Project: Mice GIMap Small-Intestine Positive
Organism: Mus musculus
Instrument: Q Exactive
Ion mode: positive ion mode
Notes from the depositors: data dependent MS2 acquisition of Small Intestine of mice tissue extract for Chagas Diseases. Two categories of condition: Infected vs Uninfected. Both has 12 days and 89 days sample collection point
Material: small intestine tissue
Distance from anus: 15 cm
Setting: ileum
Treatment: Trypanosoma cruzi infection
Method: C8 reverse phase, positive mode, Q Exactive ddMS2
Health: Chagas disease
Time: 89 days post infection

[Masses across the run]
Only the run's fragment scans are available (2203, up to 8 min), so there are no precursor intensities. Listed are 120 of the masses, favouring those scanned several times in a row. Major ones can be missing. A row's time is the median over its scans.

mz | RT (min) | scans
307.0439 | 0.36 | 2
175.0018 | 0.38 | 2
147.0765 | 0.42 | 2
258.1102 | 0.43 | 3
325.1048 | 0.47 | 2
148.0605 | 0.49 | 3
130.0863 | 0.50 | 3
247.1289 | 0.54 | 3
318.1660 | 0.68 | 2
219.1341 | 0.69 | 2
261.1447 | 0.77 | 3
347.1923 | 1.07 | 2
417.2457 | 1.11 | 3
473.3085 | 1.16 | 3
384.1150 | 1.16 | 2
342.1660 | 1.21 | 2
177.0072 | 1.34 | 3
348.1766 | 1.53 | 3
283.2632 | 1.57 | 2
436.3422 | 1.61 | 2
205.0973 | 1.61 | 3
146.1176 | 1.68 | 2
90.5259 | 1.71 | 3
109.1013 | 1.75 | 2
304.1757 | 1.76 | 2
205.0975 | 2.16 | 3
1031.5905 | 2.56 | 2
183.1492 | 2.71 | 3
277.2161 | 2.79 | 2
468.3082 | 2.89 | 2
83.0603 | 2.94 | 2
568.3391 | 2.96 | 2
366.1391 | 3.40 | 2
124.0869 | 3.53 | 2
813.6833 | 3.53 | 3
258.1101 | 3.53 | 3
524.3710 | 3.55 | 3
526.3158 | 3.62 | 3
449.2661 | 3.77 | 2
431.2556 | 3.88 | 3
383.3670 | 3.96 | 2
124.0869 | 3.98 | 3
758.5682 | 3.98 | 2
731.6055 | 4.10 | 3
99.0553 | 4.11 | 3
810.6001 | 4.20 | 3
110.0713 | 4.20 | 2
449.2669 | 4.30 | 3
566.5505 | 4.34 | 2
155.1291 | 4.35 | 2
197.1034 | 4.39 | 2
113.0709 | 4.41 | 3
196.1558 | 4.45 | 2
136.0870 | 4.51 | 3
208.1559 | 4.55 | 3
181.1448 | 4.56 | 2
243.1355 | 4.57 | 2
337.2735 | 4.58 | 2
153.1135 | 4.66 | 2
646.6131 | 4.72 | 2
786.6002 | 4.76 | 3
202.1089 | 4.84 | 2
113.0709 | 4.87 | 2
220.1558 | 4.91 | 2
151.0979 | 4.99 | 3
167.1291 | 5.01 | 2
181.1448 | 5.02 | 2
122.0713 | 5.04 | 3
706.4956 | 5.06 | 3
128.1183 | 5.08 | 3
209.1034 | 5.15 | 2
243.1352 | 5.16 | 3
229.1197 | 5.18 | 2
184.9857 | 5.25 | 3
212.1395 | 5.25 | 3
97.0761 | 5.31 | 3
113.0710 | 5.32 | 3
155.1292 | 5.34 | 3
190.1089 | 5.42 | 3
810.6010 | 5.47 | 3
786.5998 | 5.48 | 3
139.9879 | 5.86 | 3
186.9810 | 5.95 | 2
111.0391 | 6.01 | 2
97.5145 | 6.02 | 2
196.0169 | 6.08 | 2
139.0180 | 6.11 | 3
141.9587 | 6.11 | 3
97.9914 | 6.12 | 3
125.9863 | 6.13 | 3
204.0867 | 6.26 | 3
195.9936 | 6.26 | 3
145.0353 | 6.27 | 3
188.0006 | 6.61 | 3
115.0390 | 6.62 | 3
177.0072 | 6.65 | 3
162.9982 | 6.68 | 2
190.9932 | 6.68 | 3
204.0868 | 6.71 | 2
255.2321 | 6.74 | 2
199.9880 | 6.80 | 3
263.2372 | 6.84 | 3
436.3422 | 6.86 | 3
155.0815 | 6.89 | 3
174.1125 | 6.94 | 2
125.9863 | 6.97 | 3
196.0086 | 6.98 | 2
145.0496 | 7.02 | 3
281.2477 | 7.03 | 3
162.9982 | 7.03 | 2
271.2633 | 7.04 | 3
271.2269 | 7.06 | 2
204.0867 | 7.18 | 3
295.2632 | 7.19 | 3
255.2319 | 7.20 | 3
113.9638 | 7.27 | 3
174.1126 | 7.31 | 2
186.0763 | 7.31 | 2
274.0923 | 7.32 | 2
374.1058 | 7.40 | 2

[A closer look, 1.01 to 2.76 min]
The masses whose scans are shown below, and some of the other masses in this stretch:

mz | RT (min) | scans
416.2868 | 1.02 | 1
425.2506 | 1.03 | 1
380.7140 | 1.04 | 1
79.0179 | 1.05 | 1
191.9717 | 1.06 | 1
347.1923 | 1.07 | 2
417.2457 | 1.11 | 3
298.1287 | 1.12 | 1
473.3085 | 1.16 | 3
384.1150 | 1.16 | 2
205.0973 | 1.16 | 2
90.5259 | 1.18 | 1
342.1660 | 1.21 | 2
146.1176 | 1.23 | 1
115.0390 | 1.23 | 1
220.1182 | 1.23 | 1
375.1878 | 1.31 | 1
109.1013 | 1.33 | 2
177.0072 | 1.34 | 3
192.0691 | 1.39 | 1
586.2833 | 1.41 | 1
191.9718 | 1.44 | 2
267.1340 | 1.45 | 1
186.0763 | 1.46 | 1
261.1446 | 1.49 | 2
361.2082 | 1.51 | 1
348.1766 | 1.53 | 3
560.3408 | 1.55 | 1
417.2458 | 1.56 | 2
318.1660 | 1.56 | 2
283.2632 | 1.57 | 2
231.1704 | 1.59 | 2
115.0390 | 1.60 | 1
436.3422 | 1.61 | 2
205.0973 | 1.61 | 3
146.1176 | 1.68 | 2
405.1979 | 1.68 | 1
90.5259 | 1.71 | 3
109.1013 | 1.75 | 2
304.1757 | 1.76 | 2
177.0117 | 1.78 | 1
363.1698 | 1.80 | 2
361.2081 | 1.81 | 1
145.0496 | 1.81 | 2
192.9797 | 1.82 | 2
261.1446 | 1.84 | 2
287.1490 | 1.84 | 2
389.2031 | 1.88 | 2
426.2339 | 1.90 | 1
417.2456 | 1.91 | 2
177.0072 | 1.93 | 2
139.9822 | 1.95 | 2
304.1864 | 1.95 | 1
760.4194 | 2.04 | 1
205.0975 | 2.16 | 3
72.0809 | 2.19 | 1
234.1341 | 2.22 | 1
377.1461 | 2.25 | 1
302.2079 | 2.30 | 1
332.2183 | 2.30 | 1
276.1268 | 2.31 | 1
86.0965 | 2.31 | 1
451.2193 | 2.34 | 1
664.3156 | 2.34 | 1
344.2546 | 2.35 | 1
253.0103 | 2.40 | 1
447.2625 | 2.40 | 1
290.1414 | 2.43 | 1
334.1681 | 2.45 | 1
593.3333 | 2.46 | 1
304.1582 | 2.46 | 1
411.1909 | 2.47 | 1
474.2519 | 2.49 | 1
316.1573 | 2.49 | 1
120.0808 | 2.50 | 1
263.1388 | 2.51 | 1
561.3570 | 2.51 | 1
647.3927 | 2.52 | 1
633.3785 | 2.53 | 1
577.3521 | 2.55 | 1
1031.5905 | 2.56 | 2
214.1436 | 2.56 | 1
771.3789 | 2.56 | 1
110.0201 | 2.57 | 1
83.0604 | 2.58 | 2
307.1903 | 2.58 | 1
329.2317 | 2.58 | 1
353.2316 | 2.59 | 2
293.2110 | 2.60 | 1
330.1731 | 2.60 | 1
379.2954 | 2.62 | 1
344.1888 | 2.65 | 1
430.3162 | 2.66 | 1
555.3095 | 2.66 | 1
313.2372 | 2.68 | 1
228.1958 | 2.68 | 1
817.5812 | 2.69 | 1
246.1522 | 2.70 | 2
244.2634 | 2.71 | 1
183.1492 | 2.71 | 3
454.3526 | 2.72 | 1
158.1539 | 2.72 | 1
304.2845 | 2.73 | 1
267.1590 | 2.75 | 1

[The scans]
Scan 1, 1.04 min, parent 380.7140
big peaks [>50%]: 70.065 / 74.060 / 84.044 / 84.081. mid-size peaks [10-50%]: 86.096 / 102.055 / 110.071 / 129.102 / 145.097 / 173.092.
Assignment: Small ions: 173.092 C7H13N2O3+, 145.097 C6H13N2O2+, 129.102 C6H13N2O+, 110.071 C5H8N3+, 102.055 C4H8NO2+, 86.096 C5H12N+, 84.081 C5H10N+, 84.044 C4H6NO+, 74.060 C3H8NO+, 70.065 C4H8N+.

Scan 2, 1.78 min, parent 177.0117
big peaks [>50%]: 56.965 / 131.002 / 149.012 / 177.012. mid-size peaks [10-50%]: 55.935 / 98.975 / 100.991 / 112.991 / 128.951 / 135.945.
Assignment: The ion is C8H5N2OS+. May be an in-source fragment. Much of the strong signal is not assigned to this ion.

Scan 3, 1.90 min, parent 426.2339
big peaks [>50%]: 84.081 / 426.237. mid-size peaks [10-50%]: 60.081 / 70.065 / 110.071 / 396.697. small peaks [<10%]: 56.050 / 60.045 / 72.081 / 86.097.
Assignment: Small ions: 86.097 C5H12N+, 84.081 C5H10N+, 70.065 C4H8N+, 60.081 C3H10N+, 60.045 C2H6NO+. Ranked ion formulas (unconfirmed): C18H36NO10+ 0.59.

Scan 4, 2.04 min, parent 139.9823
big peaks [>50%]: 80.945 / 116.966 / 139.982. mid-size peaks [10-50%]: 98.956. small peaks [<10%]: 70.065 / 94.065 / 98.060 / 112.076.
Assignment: Reads as inorganic or metal-containing ion.

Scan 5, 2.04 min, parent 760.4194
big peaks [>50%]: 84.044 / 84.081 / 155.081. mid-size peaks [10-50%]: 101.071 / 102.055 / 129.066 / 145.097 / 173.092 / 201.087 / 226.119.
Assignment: Tentative composition C32H58N9O12+.
Annotated peaks:
  84.044 = C4H6NO+
  84.081 = C5H10N+
  101.071 = C4H9N2O+
  102.055 = C4H8NO2+
  129.066 = C5H9N2O2+
  145.097 = C6H13N2O2+
  155.081 = C7H11N2O2+
  173.092 = C7H13N2O3+
  201.087 = C8H13N2O4+
  226.119 = C10H16N3O3+

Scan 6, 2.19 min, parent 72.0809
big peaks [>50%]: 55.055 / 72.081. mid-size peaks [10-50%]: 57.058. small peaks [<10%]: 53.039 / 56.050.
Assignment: The ion is C4H10N+.
Annotated peaks:
  55.055 = C4H7+ loss of NH3
  56.050 = C3H6N+ loss of CH4
  72.081 = C4H10N+ precursor

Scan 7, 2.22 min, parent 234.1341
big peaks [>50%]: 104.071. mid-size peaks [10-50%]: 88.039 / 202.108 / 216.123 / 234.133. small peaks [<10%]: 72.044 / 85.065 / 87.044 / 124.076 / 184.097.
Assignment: Tentatively Methyl pantothenate, COC(=O)CCNC(=O)C(O)C(C)(C)CO (C10H19NO5, [M+H]+). Likely class: Carboxylic acids and derivatives.
Annotated peaks:
  72.044 = C3H6NO+
  85.065 = C5H9O+
  87.044 = C4H7O2+
  88.039 = C3H6NO2+
  104.071 = C4H10NO2+
  124.076 = C7H10NO+
  184.097 = C9H14NO3+
  202.108 = C9H16NO4+ loss of CH4O
  216.123 = C10H18NO4+ loss of H2O
  234.133 = C10H20NO5+ precursor
Structure candidates for C10H19NO5 [M+H]+, most likely first:
  Methyl pantothenate, COC(=O)CCNC(=O)C(O)C(C)(C)CO, p=64%
  other, p=36%

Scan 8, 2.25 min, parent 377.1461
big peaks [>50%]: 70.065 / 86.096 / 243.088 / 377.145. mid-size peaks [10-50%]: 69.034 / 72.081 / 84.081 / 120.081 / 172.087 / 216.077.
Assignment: Likely Riboflavin, Cc1cc2nc3c(=O)[nH]c(=O)nc-3n(CC(O)C(O)C(O)CO)c2cc1C (C17H20N4O6, [M+H]+).
Annotated peaks:
  69.034 = C4H5O+
  70.065 = C4H8N+
  72.081 = C4H10N+
  84.081 = C5H10N+
  86.096 = C5H12N+
  120.081 = C8H10N+
  172.087 = C10H10N3+
  216.077 = C11H10N3O2+
  243.088 = C12H11N4O2+
  377.145 = C17H21N4O6+ precursor
Structure candidates for C17H20N4O6 [M+H]+, most likely first:
  Riboflavin, Cc1cc2nc3c(=O)[nH]c(=O)nc-3n(CC(O)C(O)C(O)CO)c2cc1C, p=87%
  other, p=13%

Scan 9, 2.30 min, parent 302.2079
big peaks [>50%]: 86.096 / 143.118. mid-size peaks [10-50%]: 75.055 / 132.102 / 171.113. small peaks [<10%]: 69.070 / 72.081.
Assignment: C14H28N3O4+; most likely C14H27N3O4 as [M+H]+. No structure assigned.
Annotated peaks:
  69.070 = C5H9+
  72.081 = C4H10N+
  75.055 = C2H7N2O+
  86.096 = C5H12N+
  132.102 = C6H14NO2+
  143.118 = C7H15N2O+
  171.113 = C8H15N2O2+
Structure candidates for C14H27N3O4 [M+H]+, most likely first:
  Gly-Ile-Ile, CCC(C)C(NC(=O)C(NC(=O)CN)C(C)CC)C(=O)O, p=17%
  Gly-Leu-Ile, CCC(C)C(NC(=O)C(CC(C)C)NC(=O)CN)C(=O)O, p=5%
  Gly-Ile-Leu, CCC(C)C(NC(=O)CN)C(=O)NC(CC(C)C)C(=O)O, p=4%
  other, p=74%

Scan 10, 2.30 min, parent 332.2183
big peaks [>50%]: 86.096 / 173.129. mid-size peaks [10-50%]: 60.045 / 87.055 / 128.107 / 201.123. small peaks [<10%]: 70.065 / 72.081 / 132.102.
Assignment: C15H30N3O5+; most likely C15H29N3O5 as [M+H]+. No structure assigned. Likely class: Carboxylic acids and derivatives.
Annotated peaks:
  60.045 = C2H6NO+
  70.065 = C4H8N+
  72.081 = C4H10N+
  86.096 = C5H12N+
  87.055 = C3H7N2O+
  128.107 = C7H14NO+
  132.102 = C6H14NO2+
  173.129 = C8H17N2O2+
  201.123 = C9H17N2O3+
Structure candidates for C15H29N3O5 [M+H]+, most likely first:
  Ser-Ile-Ile, CCC(C)C(NC(=O)C(NC(=O)C(N)CO)C(C)CC)C(=O)O, p=16%
  Ser-Ile-Leu, CCC(C)C(NC(=O)C(N)CO)C(=O)NC(CC(C)C)C(=O)O, p=10%
  Ser-Leu-Leu, CC(C)CC(NC(=O)C(CC(C)C)NC(=O)C(N)CO)C(=O)O, p=4%
  Ser-Leu-Ile, CCC(C)C(NC(=O)C(CC(C)C)NC(=O)C(N)CO)C(=O)O, p=4%
  other, p=66%

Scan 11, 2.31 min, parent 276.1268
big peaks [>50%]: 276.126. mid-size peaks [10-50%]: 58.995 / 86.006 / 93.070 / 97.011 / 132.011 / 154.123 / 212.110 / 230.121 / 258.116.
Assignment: Tentatively 2-(7-carboxyheptyl)-1,3-thiazolidine-4-carboxylic acid, O=C(O)CCCCCCCC1NC(C(=O)O)CS1 (C12H21NO4S, [M+H]+). Likely class: Carboxylic acids and derivatives.
Annotated peaks:
  58.995 = C2H3S+
  86.006 = C3H4NS+
  93.070 = C7H9+
  97.011 = C5H5S+
  132.011 = C4H6NO2S+
  154.123 = C9H16NO+
  212.110 = C11H18NOS+ loss of CH2O2 + H2O
  230.121 = C11H20NO2S+ loss of CH2O2
  258.116 = C12H20NO3S+ loss of H2O
  276.126 = C12H22NO4S+ precursor
Structure candidates for C12H21NO4S [M+H]+, most likely first:
  2-(7-carboxyheptyl)-1,3-thiazolidine-4-carboxylic acid, O=C(O)CCCCCCCC1NC(C(=O)O)CS1, p=68%
  other, p=32%

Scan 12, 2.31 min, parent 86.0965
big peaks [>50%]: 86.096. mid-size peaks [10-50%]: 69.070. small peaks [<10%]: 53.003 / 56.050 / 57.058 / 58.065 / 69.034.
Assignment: C5H12N+; most likely C5H11N as [M+H]+. No structure assigned.
Annotated peaks:
  56.050 = C3H6N+ loss of C2H6
  58.065 = C3H8N+ loss of C2H4
  69.070 = C5H9+ loss of NH3
  86.096 = C5H12N+ precursor
Structure candidates for C5H11N [M+H]+, most likely first:
  pentan-2-imine, CCCC(C)=N, p=5%
  Piperidine, C1CCNCC1, p=5%
  other, p=90%

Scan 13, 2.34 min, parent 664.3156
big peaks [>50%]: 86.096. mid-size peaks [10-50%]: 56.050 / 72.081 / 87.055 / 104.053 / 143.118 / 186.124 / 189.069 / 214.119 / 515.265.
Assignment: C27H50N7O8S2+; most likely C27H49N7O8S2 as [M+H]+. No structure assigned. Likely class: Carboxylic acids and derivatives.
Annotated peaks:
  56.050 = C3H6N+
  72.081 = C4H10N+
  86.096 = C5H12N+
  87.055 = C3H7N2O+
  104.053 = C4H10NS+
  143.118 = C7H15N2O+
  186.124 = C8H16N3O2+
  214.119 = C9H16N3O3+
  515.265 = C22H39N6O6S+
Structure candidates for C27H49N7O8S2 [M+H]+, most likely first:
  CCC(C)C(NC(=O)CNC(=O)C(N)CCSC)C(=O)NC(CC(N)=O)C(=O)NC(C(=O)NC(CCSC)C(=O)O)C(C)C (in silico), p=12%
  other, p=88%

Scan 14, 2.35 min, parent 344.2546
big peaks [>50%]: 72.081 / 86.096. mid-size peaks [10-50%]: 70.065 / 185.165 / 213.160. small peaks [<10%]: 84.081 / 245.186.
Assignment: C17H34N3O4+; most likely C17H33N3O4 as [M+H]+. No structure assigned.
Annotated peaks:
  70.065 = C4H8N+
  72.081 = C4H10N+
  84.081 = C5H10N+
  86.096 = C5H12N+
  185.165 = C10H21N2O+
  213.160 = C11H21N2O2+
  245.186 = C12H25N2O3+ loss of C5H9NO
Structure candidates for C17H33N3O4 [M+H]+, most likely first:
  Val-Ile-Ile, CCC(C)C(NC(=O)C(NC(=O)C(N)C(C)C)C(C)CC)C(=O)O, p=6%
  Val-Ile-Leu, CCC(C)C(NC(=O)C(N)C(C)C)C(=O)NC(CC(C)C)C(=O)O, p=4%
  Val-Leu-Ile, CCC(C)C(NC(=O)C(CC(C)C)NC(=O)C(N)C(C)C)C(=O)O, p=3%
  other, p=87%

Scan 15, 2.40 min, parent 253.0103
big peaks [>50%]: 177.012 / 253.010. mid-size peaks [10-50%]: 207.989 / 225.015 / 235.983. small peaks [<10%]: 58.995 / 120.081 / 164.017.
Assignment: Tentatively Oc1ccc2nc(C3=NC(O)CS3)sc2c1 (C10H8N2O2S2, [M+H]+). Likely class: Benzothiazoles.
Annotated peaks:
  58.995 = C2H3S+
  164.017 = C8H6NOS+ loss of C2H3NOS
  177.012 = C8H5N2OS+ loss of C2H4OS
  207.989 = C9H6NOS2+ loss of CH3NO
  225.015 = C9H9N2OS2+ loss of CO
  235.983 = C10H6NO2S2+ loss of NH3
  253.010 = C10H9N2O2S2+ precursor
Structure candidates for C10H8N2O2S2 [M+H]+, most likely first:
  Oc1ccc2nc(C3=NC(O)CS3)sc2c1, p=62%
  Oc1cccc2sc(C3=NC(O)CS3)nc12 (in silico), p=3%
  other, p=35%

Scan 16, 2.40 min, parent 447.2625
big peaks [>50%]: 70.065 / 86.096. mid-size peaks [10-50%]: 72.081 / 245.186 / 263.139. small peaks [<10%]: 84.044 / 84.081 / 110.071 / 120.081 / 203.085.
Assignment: Tentative composition C20H39N4O5S+.
Annotated peaks:
  70.065 = C4H8N+
  72.081 = C4H10N+
  84.044 = C4H6NO+
  84.081 = C5H10N+
  86.096 = C5H12N+
  110.071 = C5H8N3+
  120.081 = C8H10N+
  245.186 = C12H25N2O3+

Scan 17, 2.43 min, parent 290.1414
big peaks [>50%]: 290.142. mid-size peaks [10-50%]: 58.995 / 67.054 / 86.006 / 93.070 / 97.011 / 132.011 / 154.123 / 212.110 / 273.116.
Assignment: C13H24NO4S+; most likely C13H23NO4S as [M+H]+. No structure assigned. Likely class: Carboxylic acids and derivatives.
Annotated peaks:
  58.995 = C2H3S+
  67.054 = C5H7+
  86.006 = C3H4NS+
  93.070 = C7H9+
  97.011 = C5H5S+
  132.011 = C4H6NO2S+
  154.123 = C9H16NO+
  212.110 = C11H18NOS+ loss of C2H6O3
  273.116 = C13H21O4S+ loss of NH3
  290.142 = C13H24NO4S+ precursor
Structure candidates for C13H23NO4S [M+H]+, most likely first:
  COC(=O)CCCCCCCC1NC(C(=O)O)CS1 (in silico), p=19%
  other, p=81%

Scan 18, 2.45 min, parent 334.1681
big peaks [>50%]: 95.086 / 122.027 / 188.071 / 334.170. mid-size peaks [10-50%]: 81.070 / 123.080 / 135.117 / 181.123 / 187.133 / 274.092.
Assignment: C15H28NO5S+; most likely C15H27NO5S as [M+H]+. No structure assigned. Likely class: Carboxylic acids and derivatives. This scan alone may not settle the call.
Annotated peaks:
  81.070 = C6H9+
  95.086 = C7H11+
  122.027 = C3H8NO2S+
  123.080 = C8H11O+
  135.117 = C10H15+
  181.123 = C11H17O2+
  187.133 = C10H19O3+
  334.170 = C15H28NO5S+ precursor

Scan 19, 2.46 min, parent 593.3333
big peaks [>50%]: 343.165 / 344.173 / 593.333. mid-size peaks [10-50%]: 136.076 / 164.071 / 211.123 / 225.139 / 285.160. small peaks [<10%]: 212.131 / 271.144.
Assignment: C33H45N4O6+; most likely C33H44N4O6 as [M+H]+. No structure assigned.
Annotated peaks:
  136.076 = C8H10NO+
  164.071 = C9H10NO2+
  211.123 = C14H15N2+
  225.139 = C15H17N2+
  271.144 = C16H19N2O2+
  285.160 = C17H21N2O2+
  343.165 = C19H23N2O4+
  344.173 = C19H24N2O4+•
  593.333 = C33H45N4O6+ precursor
Structure candidates for C33H44N4O6 [M+H]+, most likely first:
  CCC1=C(C)C(CC2=NC(=Cc3[nH]c(CC4NC(=O)C(C)C4CC)c(C)c3CCC(=O)O)C(CCC(=O)O)=C2C)NC1=O (in silico), p=17%
  other, p=83%

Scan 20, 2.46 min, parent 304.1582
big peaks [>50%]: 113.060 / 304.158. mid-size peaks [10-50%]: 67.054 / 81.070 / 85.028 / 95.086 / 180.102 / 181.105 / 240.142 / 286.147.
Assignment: The ion is C14H26NO4S+.
Annotated peaks:
  67.054 = C5H7+
  81.070 = C6H9+
  85.028 = C4H5O2+
  95.086 = C7H11+
  113.060 = C6H9O2+
  180.102 = C10H14NO2+
  181.105 = C11H17S+
  240.142 = C13H22NOS+ loss of CH2O2 + H2O
  286.147 = C14H24NO3S+ loss of H2O
  304.158 = C14H26NO4S+ precursor
Structure candidates for C14H25NO4S [M+H]+, most likely first:
  O=C(O)CCCCCCCCCC1NC(C(=O)O)CS1 (in silico), p=16%
  other, p=84%

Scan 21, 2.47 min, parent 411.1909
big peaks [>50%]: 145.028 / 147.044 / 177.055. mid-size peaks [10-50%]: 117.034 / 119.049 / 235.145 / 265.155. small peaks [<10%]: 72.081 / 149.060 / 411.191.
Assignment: Likely COc1cc(C=CC(=O)NCCCCNC(=O)C=Cc2ccc(O)cc2)ccc1O (C23H26N2O5, [M+H]+). Likely class: Cinnamic acids and derivatives.
Annotated peaks:
  72.081 = C4H10N+
  117.034 = C8H5O+
  119.049 = C8H7O+
  145.028 = C9H5O2+
  147.044 = C9H7O2+ coumaroyl acylium
  149.060 = C9H9O2+
  177.055 = C10H9O3+ feruloyl acylium
  235.145 = C13H19N2O2+
  265.155 = C14H21N2O3+
  411.191 = C23H27N2O5+ precursor
Structure candidates for C23H26N2O5 [M+H]+, most likely first:
  COc1cc(C=CC(=O)NCCCCNC(=O)C=Cc2ccc(O)cc2)ccc1O, p=73%
  Coumaroyl feruloylputrescine, COc1cc(C=CC(=O)N(CCCCN)C(=O)C=Cc2ccc(O)cc2)ccc1O, p=4%
  other, p=23%

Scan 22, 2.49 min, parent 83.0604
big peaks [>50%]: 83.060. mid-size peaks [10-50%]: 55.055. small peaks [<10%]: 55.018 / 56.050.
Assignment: C4H7N2+; most likely C4H6N2 as [M+H]+. No structure assigned.

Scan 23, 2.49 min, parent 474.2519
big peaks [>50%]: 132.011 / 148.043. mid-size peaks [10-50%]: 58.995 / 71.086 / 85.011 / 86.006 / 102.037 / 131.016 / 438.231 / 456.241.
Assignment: C23H40NO7S+; most likely C23H39NO7S as [M+H]+. No structure assigned. Likely class: Carboxylic acids and derivatives.
Annotated peaks:
  58.995 = C2H3S+
  71.086 = C5H11+
  85.011 = C4H5S+
  86.006 = C3H4NS+
  102.037 = C4H8NS+
  131.016 = C5H7O2S+
  132.011 = C4H6NO2S+
  148.043 = C5H10NO2S+
  438.231 = C23H36NO5S+ loss of 2 H2O
  456.241 = C23H38NO6S+ loss of H2O

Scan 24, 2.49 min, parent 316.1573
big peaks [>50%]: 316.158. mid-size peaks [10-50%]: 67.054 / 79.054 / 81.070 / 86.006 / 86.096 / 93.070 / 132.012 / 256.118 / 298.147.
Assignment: C15H26NO4S+; most likely C15H25NO4S as [M+H]+. No structure assigned. Likely class: Carboxylic acids and derivatives.
Annotated peaks:
  67.054 = C5H7+
  79.054 = C6H7+
  81.070 = C6H9+
  86.006 = C3H4NS+
  86.096 = C5H12N+
  93.070 = C7H9+
  132.012 = C4H6NO2S+
  298.147 = C15H24NO3S+ loss of H2O
  316.158 = C15H26NO4S+ precursor
Structure candidates for C15H25NO4S [M+H]+, most likely first:
  O=C(O)CCCCCCC=CCCC1NC(C(=O)O)CS1 (in silico), p=13%
  other, p=87%

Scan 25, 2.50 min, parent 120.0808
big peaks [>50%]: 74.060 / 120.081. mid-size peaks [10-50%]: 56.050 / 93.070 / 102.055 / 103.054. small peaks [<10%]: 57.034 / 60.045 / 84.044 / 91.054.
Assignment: The ion is C8H10N+. May be an in-source fragment.
Annotated peaks:
  56.050 = C3H6N+ loss of C5H4
  91.054 = C7H7+ loss of CH3N
  93.070 = C7H9+ loss of HCN
  103.054 = C8H7+ loss of NH3
  120.081 = C8H10N+ precursor

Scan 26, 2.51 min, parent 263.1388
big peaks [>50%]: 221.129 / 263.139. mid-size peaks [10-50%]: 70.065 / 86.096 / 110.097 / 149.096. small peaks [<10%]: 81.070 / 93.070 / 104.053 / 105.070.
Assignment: C14H19N2O3+; most likely C14H18N2O3 as [M+H]+. No structure assigned.
Annotated peaks:
  70.065 = C4H8N+
  81.070 = C6H9+
  86.096 = C5H12N+
  93.070 = C7H9+
  105.070 = C8H9+
  110.097 = C7H12N+
  149.096 = C10H13O+
  221.129 = C12H17N2O2+ loss of C2H2O
  263.139 = C14H19N2O3+ precursor

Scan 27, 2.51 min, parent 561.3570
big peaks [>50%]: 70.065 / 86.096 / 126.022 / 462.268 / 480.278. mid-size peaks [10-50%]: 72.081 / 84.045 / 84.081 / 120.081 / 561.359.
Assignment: Tentative composition C28H53N2O7S+.
Annotated peaks:
  70.065 = C4H8N+
  72.081 = C4H10N+
  84.045 = C4H6NO+
  84.081 = C5H10N+
  86.096 = C5H12N+
  120.081 = C8H10N+
  126.022 = C2H8NO3S+
  462.268 = C26H40NO4S+
  480.278 = C26H42NO5S+
  561.359 = C28H53N2O7S+ precursor

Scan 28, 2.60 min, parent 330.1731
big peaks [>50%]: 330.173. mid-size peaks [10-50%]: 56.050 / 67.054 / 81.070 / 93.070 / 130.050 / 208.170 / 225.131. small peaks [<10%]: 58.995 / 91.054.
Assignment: Tentative composition C16H28NO4S+.
Annotated peaks:
  56.050 = C3H6N+
  58.995 = C2H3S+
  67.054 = C5H7+
  81.070 = C6H9+
  91.054 = C7H7+
  93.070 = C7H9+
  130.050 = C5H8NO3+
  208.170 = C13H22NO+
  225.131 = C13H21OS+
  330.173 = C16H28NO4S+ precursor

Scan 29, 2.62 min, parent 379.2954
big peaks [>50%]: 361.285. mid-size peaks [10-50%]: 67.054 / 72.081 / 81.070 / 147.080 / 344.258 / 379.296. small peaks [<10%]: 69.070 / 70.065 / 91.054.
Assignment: C22H39N2O3+; most likely C22H38N2O3 as [M+H]+. No structure assigned.
Annotated peaks:
  67.054 = C5H7+
  69.070 = C5H9+
  70.065 = C4H8N+
  72.081 = C4H10N+
  81.070 = C6H9+
  91.054 = C7H7+
  147.080 = C10H11O+
  344.258 = C22H34NO2+ loss of H2O + NH3
  361.285 = C22H37N2O2+ loss of H2O
  379.296 = C22H39N2O3+ precursor

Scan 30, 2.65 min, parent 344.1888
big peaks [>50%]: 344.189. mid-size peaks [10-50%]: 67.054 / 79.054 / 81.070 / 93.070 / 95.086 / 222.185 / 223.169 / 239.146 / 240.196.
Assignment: Tentative composition C17H30NO4S+.
Annotated peaks:
  67.054 = C5H7+
  79.054 = C6H7+
  81.070 = C6H9+
  93.070 = C7H9+
  95.086 = C7H11+
  222.185 = C14H24NO+
  223.169 = C14H23O2+
  239.146 = C14H23OS+
  240.196 = C14H26NO2+
  344.189 = C17H30NO4S+ precursor

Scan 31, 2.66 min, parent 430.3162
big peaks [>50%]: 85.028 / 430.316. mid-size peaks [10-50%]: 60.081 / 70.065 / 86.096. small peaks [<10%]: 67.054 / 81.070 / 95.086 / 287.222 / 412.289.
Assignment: acylcarnitine; CAR 16:1;O2; C23H43NO6; [M+H]+.
Annotated peaks:
  60.081 = C3H10N+
  67.054 = C5H7+
  70.065 = C4H8N+
  81.070 = C6H9+
  85.028 = C4H5O2+
  86.096 = C5H12N+
  95.086 = C7H11+
  287.222 = C16H31O4+
  430.316 = C23H44NO6+ precursor

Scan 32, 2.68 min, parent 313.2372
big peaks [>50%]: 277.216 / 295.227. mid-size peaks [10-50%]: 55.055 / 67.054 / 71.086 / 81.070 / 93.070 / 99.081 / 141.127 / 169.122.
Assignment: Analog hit: FA 18:3;O | [M+H]+ | delta +18.0106 | +H2O. (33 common, 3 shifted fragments) That gives C18H33O4+. Treat the relationship as a lead only.
Annotated peaks:
  55.055 = C4H7+
  67.054 = C5H7+
  71.086 = C5H11+
  81.070 = C6H9+
  93.070 = C7H9+
  99.081 = C6H11O+
  141.127 = C9H17O+
  169.122 = C10H17O2+
  277.216 = C18H29O2+ loss of 2 H2O
  295.227 = C18H31O3+ loss of H2O

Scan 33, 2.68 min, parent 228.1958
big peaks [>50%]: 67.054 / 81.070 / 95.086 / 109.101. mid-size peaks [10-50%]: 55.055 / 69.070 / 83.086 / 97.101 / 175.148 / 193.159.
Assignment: The ion is C13H26NO2+.
Annotated peaks:
  55.055 = C4H7+
  67.054 = C5H7+
  69.070 = C5H9+
  81.070 = C6H9+
  83.086 = C6H11+
  95.086 = C7H11+
  97.101 = C7H13+
  109.101 = C8H13+
  175.148 = C13H19+ loss of 2 H2O + NH3
  193.159 = C13H21O+ loss of H2O + NH3

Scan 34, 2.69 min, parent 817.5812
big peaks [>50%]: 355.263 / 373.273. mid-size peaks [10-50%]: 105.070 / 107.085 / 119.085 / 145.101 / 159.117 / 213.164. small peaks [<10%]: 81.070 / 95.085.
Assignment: The ion is C48H81O10+. Likely class: Steroids and steroid derivatives.
Annotated peaks:
  81.070 = C6H9+
  95.085 = C7H11+
  105.070 = C8H9+
  107.085 = C8H11+
  119.085 = C9H11+
  145.101 = C11H13+
  159.117 = C12H15+
  213.164 = C16H21+
  355.263 = C24H35O2+
  373.273 = C24H37O3+

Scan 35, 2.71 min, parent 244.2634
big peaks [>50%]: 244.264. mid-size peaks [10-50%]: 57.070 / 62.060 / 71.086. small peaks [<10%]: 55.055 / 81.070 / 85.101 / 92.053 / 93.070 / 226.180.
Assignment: C15H34NO+; most likely C15H33NO as [M+H]+. No structure assigned.
Annotated peaks:
  55.055 = C4H7+
  57.070 = C4H9+
  62.060 = C2H8NO+
  71.086 = C5H11+
  81.070 = C6H9+
  85.101 = C6H13+
  244.264 = C15H34NO+ precursor
Structure candidates for C15H33NO [M+H]+, most likely first:
  2-(tridecan-2-ylamino)ethanol, CCCCCCCCCCCC(C)NCCO, p=15%
  other, p=85%

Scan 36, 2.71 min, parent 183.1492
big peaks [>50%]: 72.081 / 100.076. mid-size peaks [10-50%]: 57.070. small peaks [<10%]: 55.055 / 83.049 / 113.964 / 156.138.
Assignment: The ion is C10H19N2O+.
Annotated peaks:
  55.055 = C4H7+
  57.070 = C4H9+
  72.081 = C4H10N+
  83.049 = C5H7O+
  100.076 = C5H10NO+ loss of C5H9N
  156.138 = C9H18NO+ loss of HCN

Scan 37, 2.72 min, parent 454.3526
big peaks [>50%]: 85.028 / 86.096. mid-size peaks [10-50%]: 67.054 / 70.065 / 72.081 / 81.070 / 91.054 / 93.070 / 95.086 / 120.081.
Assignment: Level 3: CAR 19:2;O | C26H47NO5 | [M+H]+.
Annotated peaks:
  67.054 = C5H7+
  70.065 = C4H8N+
  72.081 = C4H10N+
  81.070 = C6H9+
  85.028 = C4H5O2+
  86.096 = C5H12N+
  91.054 = C7H7+
  93.070 = C7H9+
  95.086 = C7H11+
  120.081 = C8H10N+

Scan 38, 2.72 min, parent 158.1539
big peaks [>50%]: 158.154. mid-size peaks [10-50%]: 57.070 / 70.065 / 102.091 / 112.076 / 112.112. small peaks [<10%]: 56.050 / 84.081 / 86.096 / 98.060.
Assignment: C9H20NO+; most likely C9H19NO as [M+H]+. No structure assigned.
Annotated peaks:
  56.050 = C3H6N+
  57.070 = C4H9+
  70.065 = C4H8N+ loss of C5H12O
  84.081 = C5H10N+ loss of C4H10O
  86.096 = C5H12N+ loss of C4H8O
  102.091 = C5H12NO+ loss of C4H8
  112.112 = C7H14N+ loss of C2H6O
  158.154 = C9H20NO+ precursor
Structure candidates for C9H19NO [M+H]+, most likely first:
  N,N-dibutylformamide, CCCCN(C=O)CCCC, p=12%
  N-(2-methylpropyl)pentanamide, CCCCC(=O)NCC(C)C, p=4%
  other, p=84%

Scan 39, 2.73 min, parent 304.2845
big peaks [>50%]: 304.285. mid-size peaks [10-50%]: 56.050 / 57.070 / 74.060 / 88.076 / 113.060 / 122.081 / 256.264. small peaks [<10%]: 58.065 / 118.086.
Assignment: The ion is C17H38NO3+. Likely class: Organonitrogen compounds.
Annotated peaks:
  56.050 = C3H6N+
  57.070 = C4H9+
  58.065 = C3H8N+
  74.060 = C3H8NO+
  88.076 = C4H10NO+
  113.060 = C6H9O2+
  118.086 = C5H12NO2+
  122.081 = C4H12NO3+
  256.264 = C16H34NO+ loss of CH4O2
  304.285 = C17H38NO3+ precursor

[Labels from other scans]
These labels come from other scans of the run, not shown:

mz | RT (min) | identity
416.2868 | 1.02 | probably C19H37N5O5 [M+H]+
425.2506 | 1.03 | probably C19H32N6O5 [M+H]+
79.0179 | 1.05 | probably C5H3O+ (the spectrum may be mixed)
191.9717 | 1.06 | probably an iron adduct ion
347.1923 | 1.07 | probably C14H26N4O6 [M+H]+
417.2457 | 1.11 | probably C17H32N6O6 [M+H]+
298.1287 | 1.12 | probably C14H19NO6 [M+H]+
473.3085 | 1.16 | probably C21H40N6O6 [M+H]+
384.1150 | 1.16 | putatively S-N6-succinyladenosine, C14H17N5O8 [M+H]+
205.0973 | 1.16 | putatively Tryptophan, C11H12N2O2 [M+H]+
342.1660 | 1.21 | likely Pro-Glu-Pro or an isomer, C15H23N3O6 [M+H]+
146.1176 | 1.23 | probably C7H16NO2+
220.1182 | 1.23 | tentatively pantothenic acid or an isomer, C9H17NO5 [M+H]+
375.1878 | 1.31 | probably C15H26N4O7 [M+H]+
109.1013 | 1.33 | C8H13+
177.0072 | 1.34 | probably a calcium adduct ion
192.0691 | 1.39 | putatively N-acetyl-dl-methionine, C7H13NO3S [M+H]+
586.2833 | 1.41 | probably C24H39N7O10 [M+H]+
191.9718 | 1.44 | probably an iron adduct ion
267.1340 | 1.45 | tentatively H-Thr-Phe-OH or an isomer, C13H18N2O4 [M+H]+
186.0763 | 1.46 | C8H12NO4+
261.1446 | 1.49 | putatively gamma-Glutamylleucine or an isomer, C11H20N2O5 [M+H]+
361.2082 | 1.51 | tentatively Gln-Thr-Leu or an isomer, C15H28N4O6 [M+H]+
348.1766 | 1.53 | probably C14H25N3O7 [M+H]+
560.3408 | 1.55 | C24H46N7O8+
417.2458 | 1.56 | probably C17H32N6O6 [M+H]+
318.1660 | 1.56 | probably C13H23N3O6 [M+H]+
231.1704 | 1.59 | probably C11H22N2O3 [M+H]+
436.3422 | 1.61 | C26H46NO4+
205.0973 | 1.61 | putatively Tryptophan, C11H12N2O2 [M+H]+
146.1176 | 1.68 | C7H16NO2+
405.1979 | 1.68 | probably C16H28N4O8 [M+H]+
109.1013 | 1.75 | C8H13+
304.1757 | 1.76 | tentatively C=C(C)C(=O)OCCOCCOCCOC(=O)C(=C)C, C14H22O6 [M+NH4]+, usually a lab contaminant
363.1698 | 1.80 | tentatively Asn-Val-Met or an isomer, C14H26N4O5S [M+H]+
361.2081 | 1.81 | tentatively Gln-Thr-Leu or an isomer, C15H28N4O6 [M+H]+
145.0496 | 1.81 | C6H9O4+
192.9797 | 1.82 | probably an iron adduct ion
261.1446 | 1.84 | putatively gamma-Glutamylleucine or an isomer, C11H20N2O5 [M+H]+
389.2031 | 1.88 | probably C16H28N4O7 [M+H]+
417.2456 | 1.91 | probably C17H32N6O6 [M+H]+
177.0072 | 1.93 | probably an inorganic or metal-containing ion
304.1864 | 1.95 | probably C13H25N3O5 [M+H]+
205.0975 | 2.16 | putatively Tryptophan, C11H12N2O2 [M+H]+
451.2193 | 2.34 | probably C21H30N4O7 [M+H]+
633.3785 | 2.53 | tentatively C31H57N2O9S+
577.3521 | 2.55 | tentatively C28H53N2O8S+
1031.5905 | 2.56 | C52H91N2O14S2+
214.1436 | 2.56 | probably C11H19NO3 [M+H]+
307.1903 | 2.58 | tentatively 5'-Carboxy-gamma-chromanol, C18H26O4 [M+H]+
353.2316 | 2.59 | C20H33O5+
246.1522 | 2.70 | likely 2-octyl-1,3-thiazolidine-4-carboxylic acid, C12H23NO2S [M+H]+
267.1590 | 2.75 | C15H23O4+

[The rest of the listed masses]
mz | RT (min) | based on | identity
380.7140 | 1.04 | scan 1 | not assigned
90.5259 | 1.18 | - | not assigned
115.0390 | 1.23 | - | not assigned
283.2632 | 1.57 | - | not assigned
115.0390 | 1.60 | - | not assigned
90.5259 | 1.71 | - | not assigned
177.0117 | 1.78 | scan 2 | probably C8H5N2OS+ (the spectrum may be mixed)
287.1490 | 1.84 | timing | probably [M+H]+ of the molecule that gives 304.1757 (tentatively C=C(C)C(=O)OCCOCCOCCOC(=O)C(=C)C), usually a lab contaminant
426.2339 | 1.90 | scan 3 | not assigned
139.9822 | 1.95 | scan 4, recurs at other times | probably an inorganic or metal-containing ion (perhaps background, or a peak's tail)
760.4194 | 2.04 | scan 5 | tentatively C32H58N9O12+
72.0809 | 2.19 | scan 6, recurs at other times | C4H10N+ (perhaps background, or a peak's tail)
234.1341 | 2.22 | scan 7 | tentatively Methyl pantothenate, C10H19NO5 [M+H]+
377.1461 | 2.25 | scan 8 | likely Riboflavin, C17H20N4O6 [M+H]+
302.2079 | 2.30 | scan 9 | probably C14H27N3O4 [M+H]+
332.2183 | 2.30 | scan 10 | probably C15H29N3O5 [M+H]+
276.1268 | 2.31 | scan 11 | tentatively 2-(7-carboxyheptyl)-1,3-thiazolidine-4-carboxylic acid, C12H21NO4S [M+H]+
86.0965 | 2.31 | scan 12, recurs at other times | probably C5H11N [M+H]+ (perhaps background, or a peak's tail)
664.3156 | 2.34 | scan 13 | probably C27H49N7O8S2 [M+H]+
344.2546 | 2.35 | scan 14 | probably C17H33N3O4 [M+H]+
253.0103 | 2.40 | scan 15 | tentatively Oc1ccc2nc(C3=NC(O)CS3)sc2c1, C10H8N2O2S2 [M+H]+
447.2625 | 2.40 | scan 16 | tentatively C20H39N4O5S+
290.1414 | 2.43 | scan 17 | probably C13H23NO4S [M+H]+
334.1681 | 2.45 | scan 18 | probably C15H27NO5S [M+H]+
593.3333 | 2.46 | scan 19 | probably C33H44N4O6 [M+H]+
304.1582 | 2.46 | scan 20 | C14H26NO4S+
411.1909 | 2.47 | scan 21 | likely COc1cc(C=CC(=O)NCCCCNC(=O)C=Cc2ccc(O)cc2)ccc1O, C23H26N2O5 [M+H]+
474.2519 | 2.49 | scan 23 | probably C23H39NO7S [M+H]+
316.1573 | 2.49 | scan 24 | probably C15H25NO4S [M+H]+
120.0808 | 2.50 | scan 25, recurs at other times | C8H10N+ (perhaps background, or a peak's tail)
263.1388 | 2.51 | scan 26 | probably C14H18N2O3 [M+H]+
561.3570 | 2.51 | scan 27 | tentatively C28H53N2O7S+
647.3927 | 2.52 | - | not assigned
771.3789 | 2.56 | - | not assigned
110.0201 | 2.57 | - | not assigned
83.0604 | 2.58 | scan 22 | probably C4H6N2 [M+H]+
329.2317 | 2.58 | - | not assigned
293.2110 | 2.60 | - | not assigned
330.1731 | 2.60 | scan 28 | tentatively C16H28NO4S+
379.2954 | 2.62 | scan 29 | probably C22H38N2O3 [M+H]+
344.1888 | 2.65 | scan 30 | tentatively C17H30NO4S+
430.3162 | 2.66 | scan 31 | CAR 16:1;O2, C23H43NO6 [M+H]+
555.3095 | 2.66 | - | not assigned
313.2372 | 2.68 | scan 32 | C18H33O4+
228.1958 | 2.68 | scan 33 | C13H26NO2+
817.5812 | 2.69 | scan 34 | C48H81O10+
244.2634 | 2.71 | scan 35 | probably C15H33NO [M+H]+
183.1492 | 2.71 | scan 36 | C10H19N2O+
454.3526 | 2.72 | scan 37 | CAR 19:2;O, C26H47NO5 [M+H]+
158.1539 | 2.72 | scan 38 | probably C9H19NO [M+H]+
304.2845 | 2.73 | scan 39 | C17H38NO3+

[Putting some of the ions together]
- At 1.76 min, 2 masses probably come from one molecule, tentatively C=C(C)C(=O)OCCOCCOCCOC(=O)C(=C)C (C14H22O6), usually a lab contaminant: 304.1757 [M+NH4]+ and 287.1490 [M+H]+.